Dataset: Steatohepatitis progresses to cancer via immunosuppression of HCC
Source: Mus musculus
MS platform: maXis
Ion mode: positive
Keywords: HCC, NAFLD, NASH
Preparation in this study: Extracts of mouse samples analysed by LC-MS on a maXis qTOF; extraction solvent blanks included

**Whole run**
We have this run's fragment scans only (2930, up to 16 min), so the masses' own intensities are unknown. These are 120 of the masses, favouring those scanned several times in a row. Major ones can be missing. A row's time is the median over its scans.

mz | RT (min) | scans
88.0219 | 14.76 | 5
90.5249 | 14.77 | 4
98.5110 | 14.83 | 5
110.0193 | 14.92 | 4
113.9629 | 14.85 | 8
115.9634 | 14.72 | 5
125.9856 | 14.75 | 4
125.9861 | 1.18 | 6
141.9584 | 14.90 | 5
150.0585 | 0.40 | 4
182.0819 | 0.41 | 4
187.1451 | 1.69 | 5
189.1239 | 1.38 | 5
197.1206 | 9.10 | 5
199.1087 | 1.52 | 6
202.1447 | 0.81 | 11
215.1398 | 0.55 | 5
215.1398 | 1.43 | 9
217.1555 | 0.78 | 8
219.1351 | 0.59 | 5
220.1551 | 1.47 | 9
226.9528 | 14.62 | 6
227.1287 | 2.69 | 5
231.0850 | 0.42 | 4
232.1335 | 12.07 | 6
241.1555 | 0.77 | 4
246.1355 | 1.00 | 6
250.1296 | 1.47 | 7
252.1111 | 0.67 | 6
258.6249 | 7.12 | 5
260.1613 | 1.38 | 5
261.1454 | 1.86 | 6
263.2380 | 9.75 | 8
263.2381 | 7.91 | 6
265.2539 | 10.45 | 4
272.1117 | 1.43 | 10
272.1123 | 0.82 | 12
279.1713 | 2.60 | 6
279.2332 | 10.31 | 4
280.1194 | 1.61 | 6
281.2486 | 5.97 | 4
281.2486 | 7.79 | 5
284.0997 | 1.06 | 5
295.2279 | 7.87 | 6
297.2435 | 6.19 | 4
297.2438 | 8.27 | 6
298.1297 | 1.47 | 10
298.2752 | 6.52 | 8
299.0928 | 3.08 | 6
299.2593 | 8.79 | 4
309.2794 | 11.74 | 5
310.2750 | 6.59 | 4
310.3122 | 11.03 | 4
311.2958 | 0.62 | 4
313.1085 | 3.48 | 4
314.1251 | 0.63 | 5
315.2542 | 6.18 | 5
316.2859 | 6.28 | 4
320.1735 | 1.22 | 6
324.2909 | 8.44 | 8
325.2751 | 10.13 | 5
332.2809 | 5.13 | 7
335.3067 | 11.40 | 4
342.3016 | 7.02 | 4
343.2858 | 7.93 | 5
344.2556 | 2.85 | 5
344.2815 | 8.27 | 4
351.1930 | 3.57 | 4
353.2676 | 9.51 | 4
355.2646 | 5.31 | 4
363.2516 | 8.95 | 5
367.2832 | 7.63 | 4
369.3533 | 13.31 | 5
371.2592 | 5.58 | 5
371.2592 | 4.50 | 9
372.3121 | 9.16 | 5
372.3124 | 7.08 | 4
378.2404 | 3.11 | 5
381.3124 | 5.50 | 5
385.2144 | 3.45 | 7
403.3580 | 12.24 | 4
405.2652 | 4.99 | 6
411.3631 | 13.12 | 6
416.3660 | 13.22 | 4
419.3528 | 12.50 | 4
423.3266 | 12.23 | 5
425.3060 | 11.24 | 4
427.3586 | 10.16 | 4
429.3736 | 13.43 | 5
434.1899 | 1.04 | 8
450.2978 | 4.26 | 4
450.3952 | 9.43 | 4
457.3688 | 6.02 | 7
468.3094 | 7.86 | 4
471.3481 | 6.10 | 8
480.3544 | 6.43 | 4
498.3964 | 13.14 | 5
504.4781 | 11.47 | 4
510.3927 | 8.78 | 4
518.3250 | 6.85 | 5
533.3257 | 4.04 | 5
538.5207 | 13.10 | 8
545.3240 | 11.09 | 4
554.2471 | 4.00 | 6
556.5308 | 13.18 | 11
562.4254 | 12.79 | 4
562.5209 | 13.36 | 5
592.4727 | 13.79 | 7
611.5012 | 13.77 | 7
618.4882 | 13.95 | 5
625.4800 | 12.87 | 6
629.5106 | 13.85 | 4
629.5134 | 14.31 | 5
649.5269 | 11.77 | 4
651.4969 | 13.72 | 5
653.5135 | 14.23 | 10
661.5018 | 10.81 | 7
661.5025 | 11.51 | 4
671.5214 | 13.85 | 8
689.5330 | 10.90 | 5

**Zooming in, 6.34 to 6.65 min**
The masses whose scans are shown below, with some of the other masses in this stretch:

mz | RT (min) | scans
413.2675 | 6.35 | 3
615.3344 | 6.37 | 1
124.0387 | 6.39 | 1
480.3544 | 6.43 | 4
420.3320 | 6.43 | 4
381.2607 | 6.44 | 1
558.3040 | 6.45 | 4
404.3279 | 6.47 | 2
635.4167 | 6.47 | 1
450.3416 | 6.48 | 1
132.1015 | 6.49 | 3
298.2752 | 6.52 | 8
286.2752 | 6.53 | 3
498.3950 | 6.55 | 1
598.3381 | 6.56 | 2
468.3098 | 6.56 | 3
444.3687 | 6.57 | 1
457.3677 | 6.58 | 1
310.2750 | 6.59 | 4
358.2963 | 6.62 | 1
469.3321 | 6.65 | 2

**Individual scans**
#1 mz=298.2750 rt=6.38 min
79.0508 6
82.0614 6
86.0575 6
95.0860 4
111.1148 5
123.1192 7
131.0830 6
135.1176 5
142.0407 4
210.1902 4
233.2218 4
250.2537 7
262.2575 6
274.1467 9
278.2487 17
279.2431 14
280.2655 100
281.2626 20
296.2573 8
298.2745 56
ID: Composition C18H36NO2+; not identified further.

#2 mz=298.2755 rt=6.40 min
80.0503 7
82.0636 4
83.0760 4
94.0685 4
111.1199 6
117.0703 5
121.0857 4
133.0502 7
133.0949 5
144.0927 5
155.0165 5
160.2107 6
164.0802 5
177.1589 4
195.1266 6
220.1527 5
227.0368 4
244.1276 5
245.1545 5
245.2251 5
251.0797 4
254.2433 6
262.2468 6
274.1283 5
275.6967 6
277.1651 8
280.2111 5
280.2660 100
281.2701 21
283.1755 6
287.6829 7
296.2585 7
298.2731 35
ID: Composition C18H36NO2+; not identified further.

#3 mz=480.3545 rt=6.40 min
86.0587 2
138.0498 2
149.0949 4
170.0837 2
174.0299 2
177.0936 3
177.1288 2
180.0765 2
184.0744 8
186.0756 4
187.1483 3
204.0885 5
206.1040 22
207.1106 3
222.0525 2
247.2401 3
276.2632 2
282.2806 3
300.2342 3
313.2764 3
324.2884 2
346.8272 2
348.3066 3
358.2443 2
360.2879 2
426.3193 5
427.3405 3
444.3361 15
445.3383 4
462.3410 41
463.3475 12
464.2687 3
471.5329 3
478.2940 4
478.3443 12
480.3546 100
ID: Tentative composition C24H50NO8+.

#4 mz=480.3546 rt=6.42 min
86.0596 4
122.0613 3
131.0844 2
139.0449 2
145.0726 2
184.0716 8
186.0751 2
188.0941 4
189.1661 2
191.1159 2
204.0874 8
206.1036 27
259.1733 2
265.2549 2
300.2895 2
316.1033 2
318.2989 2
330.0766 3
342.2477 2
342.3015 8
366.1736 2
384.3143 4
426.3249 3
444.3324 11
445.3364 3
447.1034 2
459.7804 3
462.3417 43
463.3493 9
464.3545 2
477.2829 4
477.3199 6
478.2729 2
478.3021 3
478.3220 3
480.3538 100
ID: Tentative composition C24H50NO8+.
Assigned peaks:
  m/z 480.3538 C24H50NO8+ precursor
  m/z 462.3417 C24H48NO7+ (H2O lost)
  m/z 444.3324 C24H46NO6+ (2 H2O lost)
  m/z 342.3015 C20H40NO3+
  m/z 318.2989 C18H40NO3+
  m/z 300.2895 C18H38NO2+
  m/z 204.0874 C8H14NO5+
  m/z 131.0844 C10H11+
  m/z 86.0596 C4H8NO+

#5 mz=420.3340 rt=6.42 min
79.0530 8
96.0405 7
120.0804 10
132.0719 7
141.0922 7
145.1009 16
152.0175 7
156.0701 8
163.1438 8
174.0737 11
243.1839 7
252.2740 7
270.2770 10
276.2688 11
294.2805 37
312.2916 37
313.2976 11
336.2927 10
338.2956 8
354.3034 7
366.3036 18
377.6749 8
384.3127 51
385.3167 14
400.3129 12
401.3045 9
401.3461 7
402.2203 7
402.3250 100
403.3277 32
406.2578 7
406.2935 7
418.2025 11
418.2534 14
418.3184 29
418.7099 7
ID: Neutral losses: 2 H2O to 384.3127. Low-mass fragments fit 163.1438 C7H19N2O2+, 145.1009 C11H13+, 120.0804 C8H10N+.

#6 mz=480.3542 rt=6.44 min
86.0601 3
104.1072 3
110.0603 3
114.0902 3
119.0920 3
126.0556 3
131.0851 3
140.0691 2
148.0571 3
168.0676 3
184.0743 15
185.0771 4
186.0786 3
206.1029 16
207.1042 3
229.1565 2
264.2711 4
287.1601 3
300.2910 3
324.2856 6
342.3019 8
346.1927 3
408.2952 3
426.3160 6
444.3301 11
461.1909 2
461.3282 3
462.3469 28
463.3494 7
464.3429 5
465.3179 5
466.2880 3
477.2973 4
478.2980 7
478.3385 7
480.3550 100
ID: Neutral losses: 2 H2O to 444.3301, C6H12O6 to 300.2910. Low-mass fragments fit 131.0851 C10H11+, 126.0556 C6H8NO2+, 110.0603 C6H8NO+, 104.1072 C5H14NO+, 86.0601 C4H8NO+.

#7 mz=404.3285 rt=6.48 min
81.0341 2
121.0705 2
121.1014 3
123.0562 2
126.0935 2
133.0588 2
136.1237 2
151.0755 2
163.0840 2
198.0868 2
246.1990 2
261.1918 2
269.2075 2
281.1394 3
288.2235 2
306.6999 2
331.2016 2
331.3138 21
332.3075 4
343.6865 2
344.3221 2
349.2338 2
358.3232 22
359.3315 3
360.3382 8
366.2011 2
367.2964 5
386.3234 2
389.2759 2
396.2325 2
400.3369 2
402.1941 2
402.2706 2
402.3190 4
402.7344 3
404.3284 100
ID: Likely formula C24H41N3O2 ([M+H]+, ion C24H42N3O2+). Likely class: Carboxylic acids and derivatives. This scan alone may not settle the call.
Candidates for C24H41N3O2 [M+H]+, with the chance of each:
  CCCCCCCCC=CCCCCCCCC1NC(C(=O)O)Cc2[nH]cnc21 (in silico) 18%
  other 82%
Assigned peaks:
  m/z 404.3284 C24H42N3O2+ precursor
  m/z 367.2964 C24H37N3+•
  m/z 360.3382 C23H42N3+ (CO2 lost)
  m/z 358.3232 C23H40N3+ (CH2O2 lost)
  m/z 151.0755 C9H11O2+
  m/z 121.1014 C9H13+
  m/z 81.0341 C5H5O+

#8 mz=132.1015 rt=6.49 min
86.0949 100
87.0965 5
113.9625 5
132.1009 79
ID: Tentative composition C6H14NO2+. This scan alone may not settle the call.

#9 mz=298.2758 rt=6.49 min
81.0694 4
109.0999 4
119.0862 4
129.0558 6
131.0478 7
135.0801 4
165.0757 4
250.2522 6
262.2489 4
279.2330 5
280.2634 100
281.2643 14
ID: Composition C18H36NO2+; not identified further. This scan alone may not settle the call.
Assigned peaks:
  m/z 280.2634 C18H34NO+ (H2O lost)
  m/z 250.2522 C17H32N+ (CH4O2 lost)
  m/z 135.0801 C9H11O+
  m/z 119.0862 C9H11+
  m/z 81.0694 C6H9+

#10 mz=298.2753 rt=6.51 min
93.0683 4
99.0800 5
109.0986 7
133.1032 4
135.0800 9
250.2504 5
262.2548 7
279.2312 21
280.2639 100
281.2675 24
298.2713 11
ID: Likely formula C18H35NO2 ([M+H]+, ion C18H36NO2+).
Assigned peaks:
  m/z 298.2713 C18H36NO2+ precursor
  m/z 280.2639 C18H34NO+ (H2O lost)
  m/z 135.0800 C9H11O+
  m/z 99.0800 C6H11O+

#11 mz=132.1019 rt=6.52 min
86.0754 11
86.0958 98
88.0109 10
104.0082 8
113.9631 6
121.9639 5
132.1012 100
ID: Likely formula C6H13NO2 ([M+H]+, ion C6H14NO2+). Likely class: Carboxylic acids and derivatives.
Candidates for C6H13NO2 [M+H]+, with the chance of each:
  Isoleucine, CCC(C)C(N)C(=O)O 21%
  Leucine, CC(C)CC(N)C(=O)O 6%
  other 73%
Assigned peaks:
  m/z 132.1012 C6H14NO2+ precursor
  m/z 86.0958 C5H12N+ (CH2O2 lost)

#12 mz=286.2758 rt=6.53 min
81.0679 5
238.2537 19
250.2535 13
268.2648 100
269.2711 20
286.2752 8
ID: Likely formula C17H35NO2 ([M+H]+, ion C17H36NO2+). Likely class: Organooxygen compounds.
Assigned peaks:
  m/z 286.2752 C17H36NO2+ precursor
  m/z 268.2648 C17H34NO+ (H2O lost)
  m/z 250.2535 C17H32N+ (2 H2O lost)
  m/z 238.2537 C16H32N+ (CH4O2 lost)

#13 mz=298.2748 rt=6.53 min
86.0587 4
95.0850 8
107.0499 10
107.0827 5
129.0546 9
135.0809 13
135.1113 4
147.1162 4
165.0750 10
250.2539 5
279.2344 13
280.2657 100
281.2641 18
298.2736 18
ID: Composition C18H36NO2+; not identified further.

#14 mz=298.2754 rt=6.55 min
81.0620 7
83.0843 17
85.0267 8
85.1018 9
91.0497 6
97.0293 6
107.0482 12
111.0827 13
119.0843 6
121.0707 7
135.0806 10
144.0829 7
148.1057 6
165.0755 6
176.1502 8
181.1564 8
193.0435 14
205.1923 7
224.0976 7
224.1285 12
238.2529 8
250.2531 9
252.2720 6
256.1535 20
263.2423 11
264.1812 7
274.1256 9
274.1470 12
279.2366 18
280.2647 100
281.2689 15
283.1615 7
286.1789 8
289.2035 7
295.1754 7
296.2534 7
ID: Composition C18H36NO2+; not identified further.

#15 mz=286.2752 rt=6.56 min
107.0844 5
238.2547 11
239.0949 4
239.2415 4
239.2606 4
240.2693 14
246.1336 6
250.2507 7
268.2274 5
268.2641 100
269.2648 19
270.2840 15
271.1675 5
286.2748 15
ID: Likely formula C17H35NO2 ([M+H]+, ion C17H36NO2+).
Assigned peaks:
  m/z 286.2748 C17H36NO2+ precursor
  m/z 268.2641 C17H34NO+ (H2O lost)
  m/z 240.2693 C16H34N+ (CH2O2 lost)

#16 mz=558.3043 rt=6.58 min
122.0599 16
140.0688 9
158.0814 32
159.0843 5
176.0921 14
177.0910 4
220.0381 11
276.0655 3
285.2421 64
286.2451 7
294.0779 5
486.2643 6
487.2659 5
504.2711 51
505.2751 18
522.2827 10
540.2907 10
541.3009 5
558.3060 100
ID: Neutral losses: H2O to 540.2907, 2 H2O to 522.2827, 3 H2O to 504.2711. Low-mass fragments fit 158.0814 C7H12NO3+.

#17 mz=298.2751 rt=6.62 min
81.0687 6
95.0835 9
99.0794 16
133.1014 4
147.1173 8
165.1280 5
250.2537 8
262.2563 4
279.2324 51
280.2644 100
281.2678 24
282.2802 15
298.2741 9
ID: Likely formula C18H35NO2 ([M+H]+, ion C18H36NO2+).

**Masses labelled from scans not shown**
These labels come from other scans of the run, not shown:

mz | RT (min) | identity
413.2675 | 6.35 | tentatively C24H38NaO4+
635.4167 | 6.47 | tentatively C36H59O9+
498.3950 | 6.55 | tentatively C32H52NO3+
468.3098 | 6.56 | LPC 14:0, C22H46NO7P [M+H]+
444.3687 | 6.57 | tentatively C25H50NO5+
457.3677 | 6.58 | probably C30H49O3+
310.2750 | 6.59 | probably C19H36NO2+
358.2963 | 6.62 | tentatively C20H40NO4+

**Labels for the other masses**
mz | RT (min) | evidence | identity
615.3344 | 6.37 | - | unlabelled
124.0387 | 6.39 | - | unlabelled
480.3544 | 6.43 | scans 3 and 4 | tentatively C24H50NO8+
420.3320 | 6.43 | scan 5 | unlabelled
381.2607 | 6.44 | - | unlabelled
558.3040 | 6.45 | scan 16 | unlabelled
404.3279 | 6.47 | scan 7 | probably C24H41N3O2 [M+H]+
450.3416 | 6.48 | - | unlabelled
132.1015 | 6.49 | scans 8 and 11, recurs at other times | probably C6H13NO2 [M+H]+ (perhaps background, or a peak's tail)
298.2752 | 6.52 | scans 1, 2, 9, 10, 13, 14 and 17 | probably C18H35NO2 [M+H]+
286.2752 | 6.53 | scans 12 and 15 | probably C17H35NO2 [M+H]+
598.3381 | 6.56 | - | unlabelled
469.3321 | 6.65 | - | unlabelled